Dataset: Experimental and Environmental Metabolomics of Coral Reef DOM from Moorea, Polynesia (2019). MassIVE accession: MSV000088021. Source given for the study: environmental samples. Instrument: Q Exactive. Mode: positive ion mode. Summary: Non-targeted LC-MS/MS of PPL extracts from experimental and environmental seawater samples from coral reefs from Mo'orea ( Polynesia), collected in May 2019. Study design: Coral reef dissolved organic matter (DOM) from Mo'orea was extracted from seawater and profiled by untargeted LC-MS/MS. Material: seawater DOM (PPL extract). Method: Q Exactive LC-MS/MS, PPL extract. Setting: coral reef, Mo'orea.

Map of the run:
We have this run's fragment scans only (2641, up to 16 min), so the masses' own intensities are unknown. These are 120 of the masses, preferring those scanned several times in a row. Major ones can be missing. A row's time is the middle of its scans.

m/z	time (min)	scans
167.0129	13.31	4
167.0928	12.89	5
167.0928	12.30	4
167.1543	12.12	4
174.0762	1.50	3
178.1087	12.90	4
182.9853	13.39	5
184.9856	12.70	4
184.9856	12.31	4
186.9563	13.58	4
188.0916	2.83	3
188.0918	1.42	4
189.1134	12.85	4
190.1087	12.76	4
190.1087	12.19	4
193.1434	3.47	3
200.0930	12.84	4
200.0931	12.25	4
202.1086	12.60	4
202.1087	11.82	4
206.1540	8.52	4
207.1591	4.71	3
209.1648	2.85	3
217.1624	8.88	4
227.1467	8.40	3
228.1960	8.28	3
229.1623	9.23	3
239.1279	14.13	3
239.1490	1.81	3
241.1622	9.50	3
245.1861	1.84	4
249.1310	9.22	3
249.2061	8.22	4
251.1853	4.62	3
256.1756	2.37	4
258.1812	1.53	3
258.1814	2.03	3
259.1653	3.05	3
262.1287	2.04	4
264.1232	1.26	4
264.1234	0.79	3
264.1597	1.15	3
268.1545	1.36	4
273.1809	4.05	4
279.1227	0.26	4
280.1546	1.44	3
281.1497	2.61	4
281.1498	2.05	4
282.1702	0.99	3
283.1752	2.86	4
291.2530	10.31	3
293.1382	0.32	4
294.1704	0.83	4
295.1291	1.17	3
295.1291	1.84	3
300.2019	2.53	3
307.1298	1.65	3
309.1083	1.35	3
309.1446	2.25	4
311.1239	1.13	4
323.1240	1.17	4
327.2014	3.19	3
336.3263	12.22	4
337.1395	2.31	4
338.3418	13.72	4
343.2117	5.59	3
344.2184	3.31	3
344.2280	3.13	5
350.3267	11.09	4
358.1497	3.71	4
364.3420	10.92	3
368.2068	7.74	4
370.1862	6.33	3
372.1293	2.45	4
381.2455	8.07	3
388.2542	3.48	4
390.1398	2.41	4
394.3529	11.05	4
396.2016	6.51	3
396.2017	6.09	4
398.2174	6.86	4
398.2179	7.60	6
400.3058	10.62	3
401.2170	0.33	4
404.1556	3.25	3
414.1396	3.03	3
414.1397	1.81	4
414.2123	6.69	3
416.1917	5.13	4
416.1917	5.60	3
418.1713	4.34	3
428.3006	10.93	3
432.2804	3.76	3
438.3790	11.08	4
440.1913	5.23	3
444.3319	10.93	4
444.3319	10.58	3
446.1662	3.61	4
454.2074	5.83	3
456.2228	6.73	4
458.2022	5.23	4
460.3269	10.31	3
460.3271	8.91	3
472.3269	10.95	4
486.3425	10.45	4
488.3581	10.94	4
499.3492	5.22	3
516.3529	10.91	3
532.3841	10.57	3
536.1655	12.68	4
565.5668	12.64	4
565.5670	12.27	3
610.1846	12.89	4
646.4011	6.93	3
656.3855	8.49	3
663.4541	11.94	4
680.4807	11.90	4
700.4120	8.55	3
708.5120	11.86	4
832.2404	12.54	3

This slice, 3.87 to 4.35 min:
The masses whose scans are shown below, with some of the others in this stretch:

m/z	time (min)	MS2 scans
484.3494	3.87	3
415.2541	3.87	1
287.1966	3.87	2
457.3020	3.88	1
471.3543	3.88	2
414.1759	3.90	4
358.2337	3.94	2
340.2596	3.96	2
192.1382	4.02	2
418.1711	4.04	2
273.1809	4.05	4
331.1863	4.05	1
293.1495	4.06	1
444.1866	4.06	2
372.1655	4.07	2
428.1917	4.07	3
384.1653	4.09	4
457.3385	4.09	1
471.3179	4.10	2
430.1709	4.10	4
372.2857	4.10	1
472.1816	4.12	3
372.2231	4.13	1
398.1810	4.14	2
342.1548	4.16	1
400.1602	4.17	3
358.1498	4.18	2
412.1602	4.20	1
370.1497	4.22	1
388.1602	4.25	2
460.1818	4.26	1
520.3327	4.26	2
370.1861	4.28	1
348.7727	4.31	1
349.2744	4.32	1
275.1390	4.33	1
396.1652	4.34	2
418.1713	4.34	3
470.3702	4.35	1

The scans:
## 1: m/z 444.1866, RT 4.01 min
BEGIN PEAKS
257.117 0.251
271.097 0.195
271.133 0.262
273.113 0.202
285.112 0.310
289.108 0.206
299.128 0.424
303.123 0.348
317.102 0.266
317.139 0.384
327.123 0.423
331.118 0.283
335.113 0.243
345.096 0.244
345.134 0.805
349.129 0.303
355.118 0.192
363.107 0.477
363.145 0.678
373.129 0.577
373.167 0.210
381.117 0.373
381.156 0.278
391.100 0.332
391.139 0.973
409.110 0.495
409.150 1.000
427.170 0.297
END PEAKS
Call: Ion C20H30NO10+, likely [M+NH4]+ of C20H26O10; structure open. Estimated probability 0.99.
Fragment ions: 271.133 C17H19O3+; 285.112 C17H17O4+; 299.128 C18H19O4+; 303.123 C17H19O5+; 317.102 C17H17O6+; 317.139 C18H21O5+; 327.123 C19H19O5+; 331.118 C18H19O6+; 335.113 C17H19O7+; 345.096 C18H17O7+; 345.134 C19H21O6+; 349.129 C18H21O7+; 355.118 C20H19O6+; 363.107 C18H19O8+; 363.145 C19H23O7+; 373.129 C20H21O7+; 381.117 C18H21O9+; 381.156 C19H25O8+ (CH5NO2 lost); 391.139 C20H23O8+ (2 H2O + NH3 lost); 409.150 C20H25O9+ (H2O + NH3 lost)

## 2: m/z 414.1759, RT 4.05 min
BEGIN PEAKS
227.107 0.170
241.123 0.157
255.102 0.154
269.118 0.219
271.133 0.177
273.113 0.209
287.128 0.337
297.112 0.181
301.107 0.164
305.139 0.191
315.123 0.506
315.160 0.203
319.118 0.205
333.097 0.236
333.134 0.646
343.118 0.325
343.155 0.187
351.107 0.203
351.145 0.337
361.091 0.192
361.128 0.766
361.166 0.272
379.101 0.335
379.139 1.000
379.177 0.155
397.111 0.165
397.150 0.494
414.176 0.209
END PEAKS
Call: Ion C19H28NO9+, likely [M+NH4]+ of C19H24O9; structure open. Estimated probability 0.98.
Fragment ions: 227.107 C15H15O2+; 241.123 C16H17O2+; 255.102 C16H15O3+; 269.118 C17H17O3+; 271.133 C17H19O3+; 273.113 C16H17O4+; 287.128 C17H19O4+; 297.112 C18H17O4+; 301.107 C17H17O5+; 305.139 C17H21O5+; 315.123 C18H19O5+; 319.118 C17H19O6+; 333.097 C17H17O7+; 333.134 C18H21O6+; 343.118 C19H19O6+; 351.107 C17H19O8+; 351.145 C18H23O7+ (CH5NO2 lost); 361.128 C19H21O7+ (2 H2O + NH3 lost); 379.139 C19H23O8+ (H2O + NH3 lost); 397.150 C19H25O9+ (NH3 lost); 414.176 C19H28NO9+ (precursor)

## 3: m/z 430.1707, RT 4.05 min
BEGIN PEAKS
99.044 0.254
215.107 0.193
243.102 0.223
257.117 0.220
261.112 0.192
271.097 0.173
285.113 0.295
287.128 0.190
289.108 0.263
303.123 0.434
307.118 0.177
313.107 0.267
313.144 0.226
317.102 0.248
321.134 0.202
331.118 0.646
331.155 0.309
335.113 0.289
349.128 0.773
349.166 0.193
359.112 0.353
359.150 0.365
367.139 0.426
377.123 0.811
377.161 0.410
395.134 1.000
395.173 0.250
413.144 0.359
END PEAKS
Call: Ion C19H28NO10+, likely [M+NH4]+ of C19H24O10; structure open. Estimated probability 0.99.
Fragment ions: 99.044 C5H7O2+; 215.107 C14H15O2+; 257.117 C16H17O3+; 261.112 C15H17O4+; 271.097 C16H15O4+; 285.113 C17H17O4+; 287.128 C17H19O4+; 289.108 C16H17O5+; 303.123 C17H19O5+; 307.118 C16H19O6+; 313.107 C18H17O5+; 317.102 C17H17O6+; 321.134 C17H21O6+; 331.118 C18H19O6+; 335.113 C17H19O7+; 349.128 C18H21O7+; 359.112 C19H19O7+; 367.139 C18H23O8+ (CH5NO2 lost); 377.123 C19H21O8+ (2 H2O + NH3 lost); 395.134 C19H23O9+ (H2O + NH3 lost); 413.144 C19H25O10+ (NH3 lost)

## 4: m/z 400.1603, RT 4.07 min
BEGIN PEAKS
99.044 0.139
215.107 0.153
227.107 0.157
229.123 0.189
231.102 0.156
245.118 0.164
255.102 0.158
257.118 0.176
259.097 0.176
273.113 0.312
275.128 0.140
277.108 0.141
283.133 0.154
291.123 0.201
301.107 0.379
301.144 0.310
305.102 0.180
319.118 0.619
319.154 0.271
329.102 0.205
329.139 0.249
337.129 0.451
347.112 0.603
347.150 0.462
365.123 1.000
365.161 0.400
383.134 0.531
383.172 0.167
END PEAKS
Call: Ion C18H26NO9+, likely [M+NH4]+ of C18H22O9; structure open. Estimated probability 0.99.
Fragment ions: 99.044 C5H7O2+; 215.107 C14H15O2+; 227.107 C15H15O2+; 229.123 C15H17O2+; 231.102 C14H15O3+; 245.118 C15H17O3+; 255.102 C16H15O3+; 257.118 C16H17O3+; 259.097 C15H15O4+; 273.113 C16H17O4+; 275.128 C16H19O4+; 277.108 C15H17O5+; 291.123 C16H19O5+; 301.107 C17H17O5+; 305.102 C16H17O6+; 319.118 C17H19O6+; 329.102 C18H17O6+; 337.129 C17H21O7+ (CH5NO2 lost); 347.112 C18H19O7+ (2 H2O + NH3 lost); 365.123 C18H21O8+ (H2O + NH3 lost); 383.134 C18H23O9+ (NH3 lost)

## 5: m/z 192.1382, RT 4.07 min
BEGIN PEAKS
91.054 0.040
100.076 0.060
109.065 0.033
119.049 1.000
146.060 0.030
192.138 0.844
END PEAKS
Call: Level 2: DEET | C12H17NO | [M+H]+ | CCN(CC)C(=O)c1cccc(C)c1 A positional isomer or stereoisomer could give the same spectrum. Belongs to Benzenoids > Benzene and substituted derivatives.
Fragment ions: 91.054 C7H7+; 100.076 C5H10NO+ (C7H8 lost); 109.065 C7H9O+ (C5H9N lost); 119.049 C8H7O+ (C4H11N lost); 192.138 C12H18NO+ (precursor)

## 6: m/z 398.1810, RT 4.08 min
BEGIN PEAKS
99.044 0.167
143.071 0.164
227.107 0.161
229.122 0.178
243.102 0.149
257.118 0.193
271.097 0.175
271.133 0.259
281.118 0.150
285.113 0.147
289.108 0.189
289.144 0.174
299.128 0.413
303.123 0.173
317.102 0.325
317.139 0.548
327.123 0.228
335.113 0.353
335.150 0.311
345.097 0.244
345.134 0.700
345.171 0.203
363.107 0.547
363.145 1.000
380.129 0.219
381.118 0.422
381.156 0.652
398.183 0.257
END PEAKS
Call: Ion C19H28NO8+, likely [M+NH4]+ of C19H24O8; structure open. Estimated probability 0.99.
Fragment ions: 99.044 C5H7O2+; 143.071 C7H11O3+; 229.122 C15H17O2+; 257.118 C16H17O3+; 271.097 C16H15O4+; 271.133 C17H19O3+; 281.118 C18H17O3+; 285.113 C17H17O4+; 289.108 C16H17O5+; 289.144 C17H21O4+; 299.128 C18H19O4+; 303.123 C17H19O5+; 317.102 C17H17O6+; 317.139 C18H21O5+; 327.123 C19H19O5+; 335.113 C17H19O7+; 335.150 C18H23O6+ (CH5NO2 lost); 345.134 C19H21O6+ (2 H2O + NH3 lost); 363.145 C19H23O7+ (H2O + NH3 lost); 398.183 C19H28NO8+ (precursor)

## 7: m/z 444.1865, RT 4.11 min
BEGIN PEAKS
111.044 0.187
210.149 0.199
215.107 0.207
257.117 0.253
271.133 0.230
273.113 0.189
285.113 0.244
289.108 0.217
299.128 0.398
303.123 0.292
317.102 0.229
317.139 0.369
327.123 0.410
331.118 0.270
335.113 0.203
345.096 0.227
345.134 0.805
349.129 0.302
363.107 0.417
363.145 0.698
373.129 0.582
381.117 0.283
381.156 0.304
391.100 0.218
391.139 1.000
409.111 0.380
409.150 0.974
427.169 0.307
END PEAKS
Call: Ion C20H30NO10+, likely [M+NH4]+ of C20H26O10; structure open. Estimated probability 0.99.
Fragment ions: 111.044 C6H7O2+; 210.149 C12H20NO2+; 215.107 C14H15O2+; 271.133 C17H19O3+; 285.113 C17H17O4+; 299.128 C18H19O4+; 303.123 C17H19O5+; 317.102 C17H17O6+; 317.139 C18H21O5+; 327.123 C19H19O5+; 331.118 C18H19O6+; 335.113 C17H19O7+; 345.096 C18H17O7+; 345.134 C19H21O6+; 349.129 C18H21O7+; 363.107 C18H19O8+; 363.145 C19H23O7+; 373.129 C20H21O7+; 381.117 C18H21O9+; 381.156 C19H25O8+ (CH5NO2 lost); 391.139 C20H23O8+ (2 H2O + NH3 lost); 409.150 C20H25O9+ (H2O + NH3 lost)

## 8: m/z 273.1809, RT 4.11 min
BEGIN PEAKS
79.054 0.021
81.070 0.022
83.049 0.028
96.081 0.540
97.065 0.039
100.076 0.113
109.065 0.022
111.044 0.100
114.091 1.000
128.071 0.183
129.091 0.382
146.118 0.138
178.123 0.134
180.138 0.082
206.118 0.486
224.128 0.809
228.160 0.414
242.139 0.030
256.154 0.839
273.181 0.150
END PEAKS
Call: Ion C13H25N2O4+, likely [M+H]+ of C13H24N2O4; structure open. Estimated probability 0.97. Likely class: Fatty Acyls.
Fragment ions: 96.081 C6H10N+; 100.076 C5H10NO+; 111.044 C6H7O2+; 114.091 C6H12NO+; 128.071 C6H10NO2+; 129.091 C7H13O2+; 146.118 C7H16NO2+; 178.123 C11H16NO+; 180.138 C11H18NO+ (C2H7NO3 lost); 206.118 C12H16NO2+; 224.128 C12H18NO3+; 228.160 C12H22NO3+ (CH3NO lost); 256.154 C13H22NO4+ (NH3 lost); 273.181 C13H25N2O4+ (precursor)
Candidates for C13H24N2O4 [M+H]+, with the chance of each: COC(=O)CCCCCNC(=O)CCCCC(N)=O (in silico): 19%; not listed: 81%

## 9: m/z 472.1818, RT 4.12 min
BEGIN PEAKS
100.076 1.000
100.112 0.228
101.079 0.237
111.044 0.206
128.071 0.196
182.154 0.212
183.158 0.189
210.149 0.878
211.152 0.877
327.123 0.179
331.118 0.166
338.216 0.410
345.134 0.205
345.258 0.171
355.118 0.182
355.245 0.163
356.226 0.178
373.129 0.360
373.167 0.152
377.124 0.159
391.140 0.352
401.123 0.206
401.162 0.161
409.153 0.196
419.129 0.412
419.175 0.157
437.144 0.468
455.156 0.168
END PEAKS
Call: Ion formula C21H30NO11+; adduct and structure open. Estimated probability 0.98.
Fragment ions: 111.044 C6H7O2+; 182.154 C11H20NO+; 210.149 C12H20NO2+; 327.123 C19H19O5+; 331.118 C18H19O6+; 345.134 C19H21O6+; 355.118 C20H19O6+; 373.129 C20H21O7+; 377.124 C19H21O8+; 391.140 C20H23O8+; 401.123 C21H21O8+; 437.144 C21H25O10+ (H2O + NH3 lost); 455.156 C21H27O11+ (NH3 lost)

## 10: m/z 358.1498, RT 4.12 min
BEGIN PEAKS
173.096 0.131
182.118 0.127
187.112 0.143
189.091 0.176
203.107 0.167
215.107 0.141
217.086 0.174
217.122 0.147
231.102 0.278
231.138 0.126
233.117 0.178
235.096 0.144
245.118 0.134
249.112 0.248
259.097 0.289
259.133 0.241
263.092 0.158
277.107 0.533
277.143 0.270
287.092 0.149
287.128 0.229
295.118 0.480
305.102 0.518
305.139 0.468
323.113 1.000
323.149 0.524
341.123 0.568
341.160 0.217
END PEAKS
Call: Ion C16H24NO8+, likely [M+NH4]+ of C16H20O8; structure open. Estimated probability 0.97.
Fragment ions: 173.096 C12H13O+; 182.118 C10H16NO2+; 187.112 C13H15O+; 189.091 C12H13O2+; 203.107 C13H15O2+; 215.107 C14H15O2+; 217.086 C13H13O3+; 217.122 C14H17O2+; 231.102 C14H15O3+; 231.138 C15H19O2+; 233.117 C14H17O3+; 235.096 C13H15O4+; 245.118 C15H17O3+; 249.112 C14H17O4+; 259.097 C15H15O4+; 263.092 C14H15O5+; 277.107 C15H17O5+; 287.092 C16H15O5+; 295.118 C15H19O6+ (CH5NO2 lost); 305.102 C16H17O6+ (2 H2O + NH3 lost); 323.113 C16H19O7+ (H2O + NH3 lost); 341.123 C16H21O8+ (NH3 lost)

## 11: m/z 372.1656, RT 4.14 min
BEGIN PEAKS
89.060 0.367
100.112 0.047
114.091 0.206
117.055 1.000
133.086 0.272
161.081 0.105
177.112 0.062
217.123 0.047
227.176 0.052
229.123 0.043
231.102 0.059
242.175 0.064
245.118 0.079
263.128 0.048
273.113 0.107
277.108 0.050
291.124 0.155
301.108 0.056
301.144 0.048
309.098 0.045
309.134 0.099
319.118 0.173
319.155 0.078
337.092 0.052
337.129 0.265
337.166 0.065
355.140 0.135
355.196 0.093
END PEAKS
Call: Ion formula C17H26NO8+; adduct and structure open. Estimated probability 0.95.
Fragment ions: 89.060 C4H9O2+; 117.055 C5H9O3+; 133.086 C6H13O3+; 161.081 C7H13O4+; 177.112 C8H17O4+; 217.123 C14H17O2+; 229.123 C15H17O2+; 231.102 C14H15O3+; 242.175 C13H24NO3+; 245.118 C15H17O3+; 263.128 C15H19O4+; 273.113 C16H17O4+; 277.108 C15H17O5+; 291.124 C16H19O5+; 301.108 C17H17O5+; 309.098 C15H17O7+; 309.134 C16H21O6+ (CH5NO2 lost); 319.118 C17H19O6+ (2 H2O + NH3 lost); 337.129 C17H21O7+ (H2O + NH3 lost); 355.140 C17H23O8+ (NH3 lost)

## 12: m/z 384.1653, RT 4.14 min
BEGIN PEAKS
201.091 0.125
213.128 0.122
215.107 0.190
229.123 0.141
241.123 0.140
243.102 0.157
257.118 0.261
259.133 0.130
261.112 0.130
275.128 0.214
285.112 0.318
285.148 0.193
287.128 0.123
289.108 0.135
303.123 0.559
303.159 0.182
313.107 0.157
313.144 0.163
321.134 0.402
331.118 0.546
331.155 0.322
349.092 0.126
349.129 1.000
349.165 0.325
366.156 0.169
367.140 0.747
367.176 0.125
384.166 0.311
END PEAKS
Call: Ion formula C18H26NO8+; adduct and structure open. Estimated probability 1.00.
Fragment ions: 201.091 C13H13O2+; 213.128 C15H17O+; 215.107 C14H15O2+; 229.123 C15H17O2+; 241.123 C16H17O2+; 243.102 C15H15O3+; 257.118 C16H17O3+; 259.133 C16H19O3+; 261.112 C15H17O4+; 275.128 C16H19O4+; 285.112 C17H17O4+; 287.128 C17H19O4+; 289.108 C16H17O5+; 303.123 C17H19O5+; 313.107 C18H17O5+; 321.134 C17H21O6+ (CH5NO2 lost); 331.118 C18H19O6+ (2 H2O + NH3 lost); 349.129 C18H21O7+ (H2O + NH3 lost); 367.140 C18H23O8+ (NH3 lost); 384.166 C18H26NO8+ (precursor)

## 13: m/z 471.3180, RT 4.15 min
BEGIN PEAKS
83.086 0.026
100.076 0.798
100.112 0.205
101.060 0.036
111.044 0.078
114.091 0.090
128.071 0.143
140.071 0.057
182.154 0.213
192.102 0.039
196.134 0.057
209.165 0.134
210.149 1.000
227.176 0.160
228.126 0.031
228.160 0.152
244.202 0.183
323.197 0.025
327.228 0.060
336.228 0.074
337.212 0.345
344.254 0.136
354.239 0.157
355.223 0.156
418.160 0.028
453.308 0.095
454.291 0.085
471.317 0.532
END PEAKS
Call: Ion C23H43N4O6+, likely [M+H]+ of C23H42N4O6; structure open. Estimated probability 0.87.
Fragment ions: 100.076 C5H10NO+; 100.112 C6H14N+; 111.044 C6H7O2+; 114.091 C6H12NO+; 128.071 C6H10NO2+; 140.071 C7H10NO2+; 182.154 C11H20NO+; 196.134 C11H18NO2+; 209.165 C12H21N2O+; 210.149 C12H20NO2+; 227.176 C12H23N2O2+; 228.160 C12H22NO3+; 244.202 C12H26N3O2+; 327.228 C17H31N2O4+; 336.228 C18H30N3O3+; 337.212 C18H29N2O4+; 344.254 C17H34N3O4+; 354.239 C18H32N3O4+; 355.223 C18H31N2O5+; 453.308 C23H41N4O5+ (H2O lost); 454.291 C23H40N3O6+ (NH3 lost); 471.317 C23H43N4O6+ (precursor)

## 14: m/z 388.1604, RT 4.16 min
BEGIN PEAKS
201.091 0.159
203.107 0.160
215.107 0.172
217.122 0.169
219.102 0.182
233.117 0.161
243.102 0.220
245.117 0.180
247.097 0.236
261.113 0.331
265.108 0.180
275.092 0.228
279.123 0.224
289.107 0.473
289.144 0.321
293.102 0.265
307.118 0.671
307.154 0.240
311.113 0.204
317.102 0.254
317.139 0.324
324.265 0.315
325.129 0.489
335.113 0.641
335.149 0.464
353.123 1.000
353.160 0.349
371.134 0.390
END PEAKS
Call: Ion C17H26NO9+, likely [M+NH4]+ of C17H22O9; structure open. Estimated probability 0.98. Likely class: Prenol lipids.
Fragment ions: 201.091 C13H13O2+; 203.107 C13H15O2+; 215.107 C14H15O2+; 217.122 C14H17O2+; 219.102 C13H15O3+; 233.117 C14H17O3+; 243.102 C15H15O3+; 245.117 C15H17O3+; 247.097 C14H15O4+; 261.113 C15H17O4+; 265.108 C14H17O5+; 275.092 C15H15O5+; 279.123 C15H19O5+; 289.107 C16H17O5+; 293.102 C15H17O6+; 307.118 C16H19O6+; 311.113 C15H19O7+ (C2H7NO2 lost); 317.102 C17H17O6+; 325.129 C16H21O7+ (CH5NO2 lost); 335.113 C17H19O7+ (2 H2O + NH3 lost); 353.123 C17H21O8+ (H2O + NH3 lost); 371.134 C17H23O9+ (NH3 lost)

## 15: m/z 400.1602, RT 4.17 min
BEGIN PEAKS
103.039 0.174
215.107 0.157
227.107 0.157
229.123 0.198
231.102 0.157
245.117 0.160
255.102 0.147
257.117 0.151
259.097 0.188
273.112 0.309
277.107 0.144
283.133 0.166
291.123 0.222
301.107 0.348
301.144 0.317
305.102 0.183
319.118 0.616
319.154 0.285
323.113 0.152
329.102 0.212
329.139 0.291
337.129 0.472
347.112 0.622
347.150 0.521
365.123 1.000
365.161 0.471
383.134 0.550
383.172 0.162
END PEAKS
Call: Ion C18H26NO9+, likely [M+NH4]+ of C18H22O9; structure open. Estimated probability 0.99.
Fragment ions: 103.039 C4H7O3+; 215.107 C14H15O2+; 227.107 C15H15O2+; 229.123 C15H17O2+; 231.102 C14H15O3+; 245.117 C15H17O3+; 255.102 C16H15O3+; 257.117 C16H17O3+; 259.097 C15H15O4+; 273.112 C16H17O4+; 277.107 C15H17O5+; 291.123 C16H19O5+; 301.107 C17H17O5+; 305.102 C16H17O6+; 319.118 C17H19O6+; 323.113 C16H19O7+ (C2H7NO2 lost); 329.102 C18H17O6+; 337.129 C17H21O7+ (CH5NO2 lost); 347.112 C18H19O7+ (2 H2O + NH3 lost); 365.123 C18H21O8+ (H2O + NH3 lost); 383.134 C18H23O9+ (NH3 lost)

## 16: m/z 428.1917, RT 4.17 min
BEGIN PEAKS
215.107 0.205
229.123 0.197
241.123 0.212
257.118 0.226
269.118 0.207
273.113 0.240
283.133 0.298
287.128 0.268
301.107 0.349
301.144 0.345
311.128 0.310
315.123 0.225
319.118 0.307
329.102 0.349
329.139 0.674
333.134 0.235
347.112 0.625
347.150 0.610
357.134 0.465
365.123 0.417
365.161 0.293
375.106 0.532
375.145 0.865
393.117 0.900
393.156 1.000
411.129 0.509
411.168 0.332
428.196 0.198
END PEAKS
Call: Ion C20H30NO9+, likely [M+NH4]+ of C20H26O9; structure open. Estimated probability 0.97.
Fragment ions: 215.107 C14H15O2+; 229.123 C15H17O2+; 269.118 C17H17O3+; 283.133 C18H19O3+; 287.128 C17H19O4+; 301.107 C17H17O5+; 301.144 C18H21O4+; 311.128 C19H19O4+; 315.123 C18H19O5+; 319.118 C17H19O6+; 329.102 C18H17O6+; 329.139 C19H21O5+; 333.134 C18H21O6+; 347.112 C18H19O7+; 347.150 C19H23O6+; 357.134 C20H21O6+; 365.123 C18H21O8+; 365.161 C19H25O7+ (CH5NO2 lost); 375.145 C20H23O7+ (2 H2O + NH3 lost); 393.156 C20H25O8+ (H2O + NH3 lost); 428.196 C20H30NO9+ (precursor)

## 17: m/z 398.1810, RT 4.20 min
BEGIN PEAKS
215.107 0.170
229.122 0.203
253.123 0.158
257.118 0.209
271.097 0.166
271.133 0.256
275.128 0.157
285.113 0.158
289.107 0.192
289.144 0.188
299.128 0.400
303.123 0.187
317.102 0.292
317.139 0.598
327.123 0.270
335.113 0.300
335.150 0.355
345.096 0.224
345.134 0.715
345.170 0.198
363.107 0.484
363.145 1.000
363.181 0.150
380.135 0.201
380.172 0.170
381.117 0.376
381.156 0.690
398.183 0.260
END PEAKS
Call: Ion C19H28NO8+, likely [M+NH4]+ of C19H24O8; structure open. Estimated probability 0.99.
Fragment ions: 215.107 C14H15O2+; 229.122 C15H17O2+; 253.123 C17H17O2+; 257.118 C16H17O3+; 271.097 C16H15O4+; 271.133 C17H19O3+; 275.128 C16H19O4+; 285.113 C17H17O4+; 289.107 C16H17O5+; 289.144 C17H21O4+; 299.128 C18H19O4+; 303.123 C17H19O5+; 317.102 C17H17O6+; 317.139 C18H21O5+; 327.123 C19H19O5+; 335.113 C17H19O7+; 335.150 C18H23O6+ (CH5NO2 lost); 345.134 C19H21O6+ (2 H2O + NH3 lost); 363.145 C19H23O7+ (H2O + NH3 lost); 380.172 C19H26NO7+ (H2O lost); 398.183 C19H28NO8+ (precursor)

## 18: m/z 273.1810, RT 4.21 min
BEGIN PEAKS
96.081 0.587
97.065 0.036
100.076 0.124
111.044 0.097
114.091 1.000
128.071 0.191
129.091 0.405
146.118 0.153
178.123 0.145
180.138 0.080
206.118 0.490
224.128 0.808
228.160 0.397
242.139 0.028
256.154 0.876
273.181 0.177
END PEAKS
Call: Ion C13H25N2O4+, likely [M+H]+ of C13H24N2O4; structure open. Estimated probability 0.97. Likely class: Fatty Acyls.
Fragment ions: 96.081 C6H10N+; 100.076 C5H10NO+; 111.044 C6H7O2+; 114.091 C6H12NO+; 128.071 C6H10NO2+; 129.091 C7H13O2+; 146.118 C7H16NO2+; 178.123 C11H16NO+; 180.138 C11H18NO+ (C2H7NO3 lost); 206.118 C12H16NO2+; 224.128 C12H18NO3+; 228.160 C12H22NO3+ (CH3NO lost); 256.154 C13H22NO4+ (NH3 lost); 273.181 C13H25N2O4+ (precursor)
Candidates for C13H24N2O4 [M+H]+, with the chance of each: COC(=O)CCCCCNC(=O)CCCCC(N)=O (in silico): 19%; not listed: 81%

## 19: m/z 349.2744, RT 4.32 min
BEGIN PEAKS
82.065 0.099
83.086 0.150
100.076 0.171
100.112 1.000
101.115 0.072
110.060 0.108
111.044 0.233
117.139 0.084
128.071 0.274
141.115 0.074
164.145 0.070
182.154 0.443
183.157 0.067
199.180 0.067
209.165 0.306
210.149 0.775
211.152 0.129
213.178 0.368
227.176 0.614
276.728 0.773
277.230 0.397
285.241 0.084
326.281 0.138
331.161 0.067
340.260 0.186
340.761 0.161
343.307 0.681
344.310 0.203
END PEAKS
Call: Low-mass fragments fit 128.071 C6H10NO2+, 117.139 C6H17N2+, 111.044 C6H7O2+, 110.060 C6H8NO+, 100.112 C6H14N+, 100.076 C5H10NO+, 83.086 C6H11+, 82.065 C5H8N+.

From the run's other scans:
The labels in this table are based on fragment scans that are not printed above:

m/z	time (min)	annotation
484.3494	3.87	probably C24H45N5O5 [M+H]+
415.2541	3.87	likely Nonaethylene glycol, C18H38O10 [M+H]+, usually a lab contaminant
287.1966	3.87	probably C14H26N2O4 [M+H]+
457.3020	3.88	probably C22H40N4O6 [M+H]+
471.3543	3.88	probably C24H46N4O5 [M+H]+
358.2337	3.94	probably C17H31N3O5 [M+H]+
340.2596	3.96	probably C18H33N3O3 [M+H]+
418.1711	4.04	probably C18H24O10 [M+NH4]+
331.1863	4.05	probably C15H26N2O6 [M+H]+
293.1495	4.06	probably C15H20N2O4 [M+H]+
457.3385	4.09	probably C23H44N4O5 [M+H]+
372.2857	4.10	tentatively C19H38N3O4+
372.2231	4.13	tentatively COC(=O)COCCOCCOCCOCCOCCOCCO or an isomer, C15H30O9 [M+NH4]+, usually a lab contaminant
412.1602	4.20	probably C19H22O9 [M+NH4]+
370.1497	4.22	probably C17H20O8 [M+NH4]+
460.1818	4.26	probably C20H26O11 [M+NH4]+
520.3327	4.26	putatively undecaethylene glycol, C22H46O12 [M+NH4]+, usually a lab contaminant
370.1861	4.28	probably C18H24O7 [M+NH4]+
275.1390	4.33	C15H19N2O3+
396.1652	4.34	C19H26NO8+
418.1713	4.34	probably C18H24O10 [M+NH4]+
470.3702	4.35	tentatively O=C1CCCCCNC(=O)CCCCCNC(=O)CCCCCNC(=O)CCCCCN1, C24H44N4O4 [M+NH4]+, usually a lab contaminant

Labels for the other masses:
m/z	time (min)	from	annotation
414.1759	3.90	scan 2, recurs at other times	probably C19H24O9 [M+NH4]+ (perhaps background, or a peak's tail)
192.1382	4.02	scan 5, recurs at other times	putatively DEET, C12H17NO [M+H]+ (perhaps background, or a peak's tail)
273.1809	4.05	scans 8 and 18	probably C13H24N2O4 [M+H]+
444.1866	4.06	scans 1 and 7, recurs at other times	probably C20H26O10 [M+NH4]+ (perhaps background, or a peak's tail)
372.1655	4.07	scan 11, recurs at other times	C17H26NO8+ (perhaps background, or a peak's tail)
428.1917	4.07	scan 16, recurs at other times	probably C20H26O9 [M+NH4]+ (perhaps background, or a peak's tail)
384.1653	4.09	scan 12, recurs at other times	C18H26NO8+ (perhaps background, or a peak's tail)
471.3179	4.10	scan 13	probably C23H42N4O6 [M+H]+
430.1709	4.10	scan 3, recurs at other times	probably C19H24O10 [M+NH4]+ (perhaps background, or a peak's tail)
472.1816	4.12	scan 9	C21H30NO11+
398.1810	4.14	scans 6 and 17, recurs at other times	probably C19H24O8 [M+NH4]+ (perhaps background, or a peak's tail)
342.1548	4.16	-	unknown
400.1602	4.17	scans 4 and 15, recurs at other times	probably C18H22O9 [M+NH4]+ (perhaps background, or a peak's tail)
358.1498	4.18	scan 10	probably C16H20O8 [M+NH4]+
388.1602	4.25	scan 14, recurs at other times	probably C17H22O9 [M+NH4]+ (perhaps background, or a peak's tail)
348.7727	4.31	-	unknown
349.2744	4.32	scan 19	unknown